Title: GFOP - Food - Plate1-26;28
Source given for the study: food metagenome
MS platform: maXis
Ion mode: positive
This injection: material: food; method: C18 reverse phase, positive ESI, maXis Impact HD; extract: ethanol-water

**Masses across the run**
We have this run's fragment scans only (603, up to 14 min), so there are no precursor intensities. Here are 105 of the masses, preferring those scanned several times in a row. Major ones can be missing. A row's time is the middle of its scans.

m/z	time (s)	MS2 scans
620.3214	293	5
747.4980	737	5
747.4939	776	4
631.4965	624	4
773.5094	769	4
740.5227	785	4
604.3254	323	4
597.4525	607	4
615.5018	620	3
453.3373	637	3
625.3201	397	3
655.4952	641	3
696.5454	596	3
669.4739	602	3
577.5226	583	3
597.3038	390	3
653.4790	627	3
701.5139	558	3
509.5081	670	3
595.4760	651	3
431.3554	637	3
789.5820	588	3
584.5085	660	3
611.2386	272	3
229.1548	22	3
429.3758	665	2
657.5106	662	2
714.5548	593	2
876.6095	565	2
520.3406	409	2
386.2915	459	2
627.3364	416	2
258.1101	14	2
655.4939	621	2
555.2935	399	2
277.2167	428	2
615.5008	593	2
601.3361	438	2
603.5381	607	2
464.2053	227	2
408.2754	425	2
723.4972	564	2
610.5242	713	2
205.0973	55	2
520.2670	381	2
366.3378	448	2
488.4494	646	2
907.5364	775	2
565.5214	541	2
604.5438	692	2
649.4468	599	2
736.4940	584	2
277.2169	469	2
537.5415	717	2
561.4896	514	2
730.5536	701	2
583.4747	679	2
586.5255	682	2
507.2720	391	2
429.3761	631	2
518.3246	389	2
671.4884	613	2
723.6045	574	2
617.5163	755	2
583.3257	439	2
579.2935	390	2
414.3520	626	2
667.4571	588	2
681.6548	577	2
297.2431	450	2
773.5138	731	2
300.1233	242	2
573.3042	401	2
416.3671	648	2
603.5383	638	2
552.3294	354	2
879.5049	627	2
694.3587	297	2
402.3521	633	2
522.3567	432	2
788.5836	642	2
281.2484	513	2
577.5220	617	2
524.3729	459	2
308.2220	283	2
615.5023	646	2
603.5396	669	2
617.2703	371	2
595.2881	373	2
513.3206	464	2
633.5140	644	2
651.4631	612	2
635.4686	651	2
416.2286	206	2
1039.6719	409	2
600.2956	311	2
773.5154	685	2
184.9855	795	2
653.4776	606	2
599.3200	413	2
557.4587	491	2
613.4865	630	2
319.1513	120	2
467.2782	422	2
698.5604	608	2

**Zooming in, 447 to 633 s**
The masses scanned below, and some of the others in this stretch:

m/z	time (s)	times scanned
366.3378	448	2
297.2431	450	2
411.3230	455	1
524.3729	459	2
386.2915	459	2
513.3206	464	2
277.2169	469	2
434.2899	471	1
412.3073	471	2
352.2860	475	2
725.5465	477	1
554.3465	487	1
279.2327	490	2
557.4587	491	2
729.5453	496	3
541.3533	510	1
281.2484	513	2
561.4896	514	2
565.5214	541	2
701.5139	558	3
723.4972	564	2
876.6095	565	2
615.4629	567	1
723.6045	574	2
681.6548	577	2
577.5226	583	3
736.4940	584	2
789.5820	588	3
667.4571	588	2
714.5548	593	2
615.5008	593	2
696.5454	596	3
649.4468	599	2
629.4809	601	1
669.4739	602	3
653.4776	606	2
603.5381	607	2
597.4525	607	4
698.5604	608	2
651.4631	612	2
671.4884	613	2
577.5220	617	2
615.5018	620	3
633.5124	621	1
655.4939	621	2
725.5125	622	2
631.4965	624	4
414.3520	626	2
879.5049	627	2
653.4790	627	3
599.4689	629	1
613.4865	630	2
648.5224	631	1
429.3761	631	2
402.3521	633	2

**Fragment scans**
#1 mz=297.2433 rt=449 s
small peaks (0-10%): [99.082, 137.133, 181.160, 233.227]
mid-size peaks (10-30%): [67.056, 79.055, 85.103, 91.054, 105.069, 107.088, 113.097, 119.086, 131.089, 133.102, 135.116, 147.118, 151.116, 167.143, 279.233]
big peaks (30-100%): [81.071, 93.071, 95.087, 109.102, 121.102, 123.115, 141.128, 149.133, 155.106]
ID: Ion formula C18H33O3+; adduct and structure open. (p = 1.00).
Fragment ions:
  79.055 C6H7+
  91.054 C7H7+
  93.071 C7H9+
  95.087 C7H11+
  109.102 C8H13+
  113.097 C7H13O+
  119.086 C9H11+
  121.102 C9H13+
  133.102 C10H13+
  137.133 C10H17+
  141.128 C9H17O+
  147.118 C11H15+
  149.133 C11H17+
  155.106 C9H15O2+
  167.143 C11H19O+
  181.160 C12H21O+
  233.227 C17H29+ (loss of CH2O2 + H2O)
  279.233 C18H31O2+ (loss of H2O)

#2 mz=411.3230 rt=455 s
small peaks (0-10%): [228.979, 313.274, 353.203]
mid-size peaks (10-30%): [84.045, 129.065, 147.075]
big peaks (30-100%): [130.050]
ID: Tentatively the lipid FA 18:1 amide of glutamine (C23H42N2O4, [M+H]+). (p = 0.66).
Fragment ions:
  84.045 C4H6NO+
  129.065 C5H9N2O2+
  130.050 C5H8NO3+
  313.274 C19H37O3+ (loss of C4H6N2O)

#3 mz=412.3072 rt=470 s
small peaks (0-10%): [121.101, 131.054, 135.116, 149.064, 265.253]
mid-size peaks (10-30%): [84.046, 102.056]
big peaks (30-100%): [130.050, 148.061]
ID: Tentatively the lipid FA 18:1 amide of glutamic acid (C23H41NO5, [M+H]+). (p = 0.52).
Fragment ions:
  102.056 C4H8NO2+
  121.101 C9H13+
  130.050 C5H8NO3+
  148.061 C5H10NO4+
  265.253 C18H33O+

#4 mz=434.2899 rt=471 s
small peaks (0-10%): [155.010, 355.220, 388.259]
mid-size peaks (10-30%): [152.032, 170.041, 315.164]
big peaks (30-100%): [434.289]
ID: Elutes with scan 3, and together they fit one molecule, C23H41NO5, as [M+H]+ there and [M+Na]+ here. The ion is then C23H41NNaO5+.

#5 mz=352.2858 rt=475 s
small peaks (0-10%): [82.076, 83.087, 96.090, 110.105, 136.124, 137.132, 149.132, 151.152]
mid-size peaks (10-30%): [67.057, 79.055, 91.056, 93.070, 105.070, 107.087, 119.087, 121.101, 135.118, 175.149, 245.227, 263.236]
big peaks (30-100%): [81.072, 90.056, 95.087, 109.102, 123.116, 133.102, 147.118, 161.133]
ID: Tentatively the lipid FA 18:2 amide of alanine (C21H37NO3, [M+H]+). (p = 0.61).
Fragment ions:
  79.055 C6H7+
  90.056 C3H8NO2+
  93.070 C7H9+
  105.070 C8H9+
  107.087 C8H11+
  109.102 C8H13+
  119.087 C9H11+
  121.101 C9H13+
  133.102 C10H13+
  135.118 C10H15+
  137.132 C10H17+
  147.118 C11H15+
  161.133 C12H17+
  175.149 C13H19+
  245.227 C18H29+

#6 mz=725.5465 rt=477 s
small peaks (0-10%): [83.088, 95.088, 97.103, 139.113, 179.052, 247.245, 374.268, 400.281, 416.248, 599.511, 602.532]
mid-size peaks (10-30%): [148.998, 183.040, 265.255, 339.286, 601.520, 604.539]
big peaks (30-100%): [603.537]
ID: Tentatively the lipid FA 18:2 amide of alanine (C21H37NO3, [2M+Na]+). Another ion of the same compound would help confirm this. (p = 0.58).
Fragment ions:
  139.113 C9H15O+
  183.040 C7H7N2O4+
  247.245 C18H31+
  265.255 C18H33O+
  374.268 C21H37NNaO3+
  602.532 C40H69NNaO+

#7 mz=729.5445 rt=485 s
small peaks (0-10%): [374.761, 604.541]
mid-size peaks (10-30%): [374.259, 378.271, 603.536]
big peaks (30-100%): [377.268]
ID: Tentative composition C41H78O8P+.

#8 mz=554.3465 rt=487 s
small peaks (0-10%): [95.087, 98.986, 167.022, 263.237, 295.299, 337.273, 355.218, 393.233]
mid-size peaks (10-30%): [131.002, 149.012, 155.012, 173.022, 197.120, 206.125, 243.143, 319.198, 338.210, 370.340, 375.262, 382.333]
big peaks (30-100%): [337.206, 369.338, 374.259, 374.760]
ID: Likely formula C26H52NO9P ([M+H]+, ion C26H53NO9P+). (p = 0.94). Class: Glycerophospholipids.
Fragment ions:
  95.087 C7H11+
  155.012 C3H8O5P+
  173.022 C3H10O6P+
  263.237 C18H31O+
  295.299 C20H39O+
  369.338 C23H45O3+
  382.333 C23H44NO3+

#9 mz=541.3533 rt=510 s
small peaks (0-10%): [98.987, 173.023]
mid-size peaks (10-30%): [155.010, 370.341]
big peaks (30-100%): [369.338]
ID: Tentatively the lipid LPG 20:0 (C26H53O9P, [M+H]+). (p = 0.65).
Fragment ions:
  155.010 C3H8O5P+
  369.338 C23H45O3+

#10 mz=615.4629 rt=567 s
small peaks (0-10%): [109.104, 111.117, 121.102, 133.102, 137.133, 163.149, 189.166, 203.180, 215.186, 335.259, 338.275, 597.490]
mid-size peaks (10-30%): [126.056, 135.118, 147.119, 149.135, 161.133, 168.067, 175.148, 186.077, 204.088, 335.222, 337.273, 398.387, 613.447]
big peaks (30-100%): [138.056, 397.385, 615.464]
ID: Low-mass fragments fit 163.149 C12H19+, 161.133 C12H17+, 147.119 C11H15+, 138.056 C7H8NO2+, 137.133 C10H17+, 135.118 C10H15+, 133.102 C10H13+, 126.056 C6H8NO2+, 121.102 C9H13+, 111.117 C8H15+. Formula: undetermined. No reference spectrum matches.

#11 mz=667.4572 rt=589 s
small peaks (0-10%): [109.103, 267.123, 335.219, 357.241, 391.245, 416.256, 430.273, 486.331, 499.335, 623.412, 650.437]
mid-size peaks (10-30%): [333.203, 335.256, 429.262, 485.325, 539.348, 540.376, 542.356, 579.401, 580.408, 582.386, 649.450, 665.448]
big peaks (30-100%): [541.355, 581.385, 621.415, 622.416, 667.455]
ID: Tentative composition C39H64NaO7+. A better scan would help confirm this. (p = 0.66).
Possible structures for C39H64O7 [M+Na]+ (probability):
  DG(9D3/9D3/0:0), CCCc1oc(CCCCCCCCC(=O)OCC(CO)OC(=O)CCCCCCCCc2oc(CCC)c(C)c2C)c(C)c1C: 28%
  CCCCCCc1ccc(CCCCCCCC(=O)OCC(O)COC(=O)CCCCCCCc2ccc(CCCCCC)o2)o1: 4%
  CCCc1oc(CCCCCCCCC(=O)OCC(O)COC(=O)CCCCCCCCc2oc(CCC)c(C)c2C)c(C)c1C (in silico): 3%
  not listed: 65%
Fragment ions:
  333.203 C18H30NaO4+
  335.219 C18H32NaO4+
  335.256 C19H36NaO3+
  357.241 C21H34NaO3+
  391.245 C21H36NaO5+
  429.262 C24H38NaO5+
  485.325 C28H46NaO5+
  579.401 C35H56NaO5+ (loss of C4H8O2)
  621.415 C37H58NaO6+ (loss of C2H6O)
  649.450 C39H62NaO6+ (loss of H2O)

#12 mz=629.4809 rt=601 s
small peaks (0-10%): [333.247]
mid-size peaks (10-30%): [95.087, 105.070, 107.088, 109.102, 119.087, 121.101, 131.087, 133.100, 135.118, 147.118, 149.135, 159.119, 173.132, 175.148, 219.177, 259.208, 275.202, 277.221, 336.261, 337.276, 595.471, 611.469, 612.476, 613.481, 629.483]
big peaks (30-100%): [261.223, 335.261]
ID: Likely formula C39H64O6 ([M+H]+, ion C39H65O6+). (p = 0.89).
Fragment ions:
  105.070 C8H9+
  109.102 C8H13+
  119.087 C9H11+
  121.101 C9H13+
  131.087 C10H11+
  135.118 C10H15+
  147.118 C11H15+
  175.148 C13H19+
  259.208 C18H27O+
  261.223 C18H29O+
  275.202 C18H27O2+
  335.261 C21H35O3+
  337.276 C21H37O3+
  611.469 C39H63O5+ (loss of H2O)
  612.476 C39H64O5+•
  629.483 precursor

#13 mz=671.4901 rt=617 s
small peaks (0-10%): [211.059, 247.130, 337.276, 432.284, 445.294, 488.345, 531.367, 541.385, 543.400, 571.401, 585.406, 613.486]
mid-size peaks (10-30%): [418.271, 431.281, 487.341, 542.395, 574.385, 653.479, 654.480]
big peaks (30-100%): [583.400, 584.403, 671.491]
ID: Tentative composition C39H68NaO7+.
Fragment ions:
  211.059 C8H12NaO5+
  337.276 C21H37O3+
  418.271 C23H39NaO5+•
  445.294 C25H42NaO5+
  487.341 C28H48NaO5+
  542.395 C32H55NaO5+•
  571.401 C33H56NaO6+
  574.385 C32H55NaO7+•
  583.400 C34H56NaO6+ (loss of C5H12O)
  653.479 C39H66NaO6+ (loss of H2O)
  671.491 precursor

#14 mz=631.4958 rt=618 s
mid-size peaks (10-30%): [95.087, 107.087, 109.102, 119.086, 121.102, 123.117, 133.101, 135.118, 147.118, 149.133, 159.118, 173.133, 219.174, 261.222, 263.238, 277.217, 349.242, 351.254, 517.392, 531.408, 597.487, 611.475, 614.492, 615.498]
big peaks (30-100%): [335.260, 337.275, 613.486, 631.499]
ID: Likely formula C39H66O6 ([M+H]+, ion C39H67O6+). (p = 0.84). Class: Glycerolipids.
Fragment ions:
  95.087 C7H11+
  109.102 C8H13+
  119.086 C9H11+
  121.102 C9H13+
  123.117 C9H15+
  133.101 C10H13+
  135.118 C10H15+
  147.118 C11H15+
  149.133 C11H17+
  159.118 C12H15+
  173.133 C13H17+
  261.222 C18H29O+
  263.238 C18H31O+
  277.217 C18H29O2+
  335.260 C21H35O3+
  337.275 C21H37O3+
  351.254 C21H35O4+
  517.392 C32H53O5+
  531.408 C33H55O5+
  613.486 C39H65O5+ (loss of H2O)
  631.499 precursor

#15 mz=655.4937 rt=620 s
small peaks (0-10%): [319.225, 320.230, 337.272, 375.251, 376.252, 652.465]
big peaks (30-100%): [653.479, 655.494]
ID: Tentative composition C39H68NaO6+.

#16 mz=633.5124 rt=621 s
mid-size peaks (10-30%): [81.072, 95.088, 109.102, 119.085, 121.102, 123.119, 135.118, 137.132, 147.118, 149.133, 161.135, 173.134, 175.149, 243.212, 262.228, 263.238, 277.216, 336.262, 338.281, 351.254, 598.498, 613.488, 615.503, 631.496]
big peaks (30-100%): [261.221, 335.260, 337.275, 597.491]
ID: [M+H]+ of C39H68O6; a weak lead is CCCCCC=CCC=CCCCCCCCC(=O)OCC(COO)OC(=O)CCCCCCCC=CCC=CCCCCC or something close to it. (p = 0.52).
Fragment ions:
  109.102 C8H13+
  121.102 C9H13+
  135.118 C10H15+
  147.118 C11H15+
  149.133 C11H17+
  173.134 C13H17+
  175.149 C13H19+
  243.212 C18H27+
  261.221 C18H29O+
  263.238 C18H31O+
  335.260 C21H35O3+
  337.275 C21H37O3+
  351.254 C21H35O4+
  597.491 C39H65O4+ (loss of 2 H2O)
  598.498 C39H66O4+•
  615.503 C39H67O5+ (loss of H2O)

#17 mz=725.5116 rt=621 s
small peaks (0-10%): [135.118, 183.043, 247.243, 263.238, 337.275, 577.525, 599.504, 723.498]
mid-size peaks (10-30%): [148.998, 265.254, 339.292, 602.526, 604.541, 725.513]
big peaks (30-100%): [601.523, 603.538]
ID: Likely formula C41H73O8P ([M+H]+, ion C41H74O8P+). A better scan would help confirm this. (p = 0.88).
Fragment ions:
  135.118 C10H15+
  183.043 C5H12O5P+
  247.243 C18H31+
  263.238 C18H31O+
  265.254 C18H33O+
  337.275 C21H37O3+
  339.292 C21H39O3+
  577.525 C37H69O4+
  599.504 C39H67O4+
  601.523 C39H69O4+
  603.538 C39H71O4+
  725.513 precursor

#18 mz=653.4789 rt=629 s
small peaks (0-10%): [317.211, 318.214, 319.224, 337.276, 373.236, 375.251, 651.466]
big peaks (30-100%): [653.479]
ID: Comes out with scan 14, and the two masses fit one molecule, C39H66O6, as [M+H]+ there and [M+Na]+ here. Without that clue: Tentative composition C41H65O6+. A better scan would help confirm this.

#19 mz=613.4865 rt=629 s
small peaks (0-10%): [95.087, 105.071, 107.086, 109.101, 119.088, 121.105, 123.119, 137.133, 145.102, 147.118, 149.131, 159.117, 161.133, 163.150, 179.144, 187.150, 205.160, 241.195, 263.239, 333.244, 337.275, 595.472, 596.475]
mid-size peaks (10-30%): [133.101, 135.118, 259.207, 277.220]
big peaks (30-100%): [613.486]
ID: Tentative composition C39H65O5+.
Fragment ions:
  95.087 C7H11+
  105.071 C8H9+
  107.086 C8H11+
  109.101 C8H13+
  133.101 C10H13+
  135.118 C10H15+
  137.133 C10H17+
  145.102 C11H13+
  147.118 C11H15+
  161.133 C12H17+
  179.144 C12H19O+
  187.150 C14H19+
  205.160 C14H21O+
  241.195 C18H25+
  259.207 C18H27O+
  263.239 C18H31O+
  333.244 C21H33O3+
  337.275 C21H37O3+
  595.472 C39H63O4+ (loss of H2O)
  613.486 precursor

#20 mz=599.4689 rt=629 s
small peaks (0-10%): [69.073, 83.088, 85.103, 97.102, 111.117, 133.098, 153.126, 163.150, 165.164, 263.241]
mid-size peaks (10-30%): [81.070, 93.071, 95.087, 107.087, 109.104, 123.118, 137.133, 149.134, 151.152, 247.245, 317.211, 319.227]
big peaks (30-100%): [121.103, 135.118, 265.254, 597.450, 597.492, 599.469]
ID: Tentative composition C36H64NaO5+. A better scan would help confirm this.

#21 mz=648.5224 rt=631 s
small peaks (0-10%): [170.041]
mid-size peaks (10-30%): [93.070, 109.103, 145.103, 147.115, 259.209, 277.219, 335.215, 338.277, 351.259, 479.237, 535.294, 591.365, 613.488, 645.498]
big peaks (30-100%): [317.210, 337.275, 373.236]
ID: Tentative composition C39H70NO6+.

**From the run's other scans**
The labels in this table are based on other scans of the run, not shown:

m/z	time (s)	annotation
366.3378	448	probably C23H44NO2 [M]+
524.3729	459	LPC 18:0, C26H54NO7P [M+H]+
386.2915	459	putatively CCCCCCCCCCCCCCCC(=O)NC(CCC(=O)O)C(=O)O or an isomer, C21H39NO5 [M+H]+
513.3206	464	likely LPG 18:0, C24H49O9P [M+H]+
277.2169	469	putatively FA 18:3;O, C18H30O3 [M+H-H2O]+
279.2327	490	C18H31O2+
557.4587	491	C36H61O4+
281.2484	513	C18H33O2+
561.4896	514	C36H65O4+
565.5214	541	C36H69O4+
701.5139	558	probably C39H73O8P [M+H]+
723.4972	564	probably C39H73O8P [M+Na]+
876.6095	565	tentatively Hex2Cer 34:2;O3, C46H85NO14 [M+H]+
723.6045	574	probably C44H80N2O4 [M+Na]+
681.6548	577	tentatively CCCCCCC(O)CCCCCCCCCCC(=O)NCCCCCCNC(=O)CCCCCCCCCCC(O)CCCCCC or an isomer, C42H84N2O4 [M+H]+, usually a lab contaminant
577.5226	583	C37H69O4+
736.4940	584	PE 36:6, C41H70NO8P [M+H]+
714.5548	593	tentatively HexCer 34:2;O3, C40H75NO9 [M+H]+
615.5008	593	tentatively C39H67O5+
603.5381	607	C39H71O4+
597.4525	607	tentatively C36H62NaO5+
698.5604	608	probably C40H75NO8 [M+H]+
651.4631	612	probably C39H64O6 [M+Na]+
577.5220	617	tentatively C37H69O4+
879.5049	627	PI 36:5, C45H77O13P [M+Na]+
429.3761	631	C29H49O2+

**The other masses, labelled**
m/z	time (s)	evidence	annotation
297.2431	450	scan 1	C18H33O3+
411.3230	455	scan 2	tentatively FA 18:1 amide of glutamine, C23H42N2O4 [M+H]+
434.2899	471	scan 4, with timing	probably [M+Na]+ of the molecule that gives 412.3073 (tentatively FA 18:1 amide of glutamic acid)
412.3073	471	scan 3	tentatively FA 18:1 amide of glutamic acid, C23H41NO5 [M+H]+
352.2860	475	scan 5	tentatively FA 18:2 amide of alanine, C21H37NO3 [M+H]+
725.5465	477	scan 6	tentatively FA 18:2 amide of alanine, C21H37NO3 [2M+Na]+
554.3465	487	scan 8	probably C26H52NO9P [M+H]+
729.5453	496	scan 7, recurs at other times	tentatively C41H78O8P+ (perhaps background, or a peak's tail)
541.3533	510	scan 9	tentatively LPG 20:0, C26H53O9P [M+H]+
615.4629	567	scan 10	unassigned
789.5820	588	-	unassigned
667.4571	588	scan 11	tentatively C39H64NaO7+
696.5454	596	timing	probably [M+H-H2O]+ of the molecule that gives 714.5548 (tentatively HexCer 34:2;O3)
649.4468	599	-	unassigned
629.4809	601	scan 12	probably C39H64O6 [M+H]+
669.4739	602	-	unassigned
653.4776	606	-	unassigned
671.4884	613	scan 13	tentatively C39H68NaO7+
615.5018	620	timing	probably [M+H-H2O]+ of the molecule that gives 633.5124 (C39H68O6)
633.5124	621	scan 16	tentatively CCCCCC=CCC=CCCCCCCCC(=O)OCC(COO)OC(=O)CCCCCCCC=CCC=CCCCCC or an isomer, C39H68O6 [M+H]+
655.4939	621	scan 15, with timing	probably [M+Na]+ of the molecule that gives 633.5124 (C39H68O6)
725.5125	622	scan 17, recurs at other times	probably C41H73O8P [M+H]+ (perhaps background, or a peak's tail)
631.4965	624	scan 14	probably C39H66O6 [M+H]+
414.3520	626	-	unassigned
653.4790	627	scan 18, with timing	tentatively C41H65O6+, though it may just be [M+Na]+ of the molecule that gives 631.4965 (C39H66O6)
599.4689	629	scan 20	tentatively C36H64NaO5+
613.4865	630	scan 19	tentatively C39H65O5+
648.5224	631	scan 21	tentatively C39H70NO6+
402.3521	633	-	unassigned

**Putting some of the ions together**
- At 471 s, 2 masses probably come from one molecule, tentatively FA 18:1 amide of glutamic acid (C23H41NO5): 412.3073 [M+H]+ and 434.2899 [M+Na]+.
- At 593 s, 2 masses probably come from one molecule, tentatively HexCer 34:2;O3 (C40H75NO9): 714.5548 [M+H]+ and 696.5454 [M+H-H2O]+.
- At 621 s, 3 masses probably come from one molecule, tentatively CCCCCC=CCC=CCCCCCCCC(=O)OCC(COO)OC(=O)CCCCCCCC=CCC=CCCCCC or an isomer (C39H68O6): 633.5124 [M+H]+, 655.4939 [M+Na]+ and 615.5018 [M+H-H2O]+.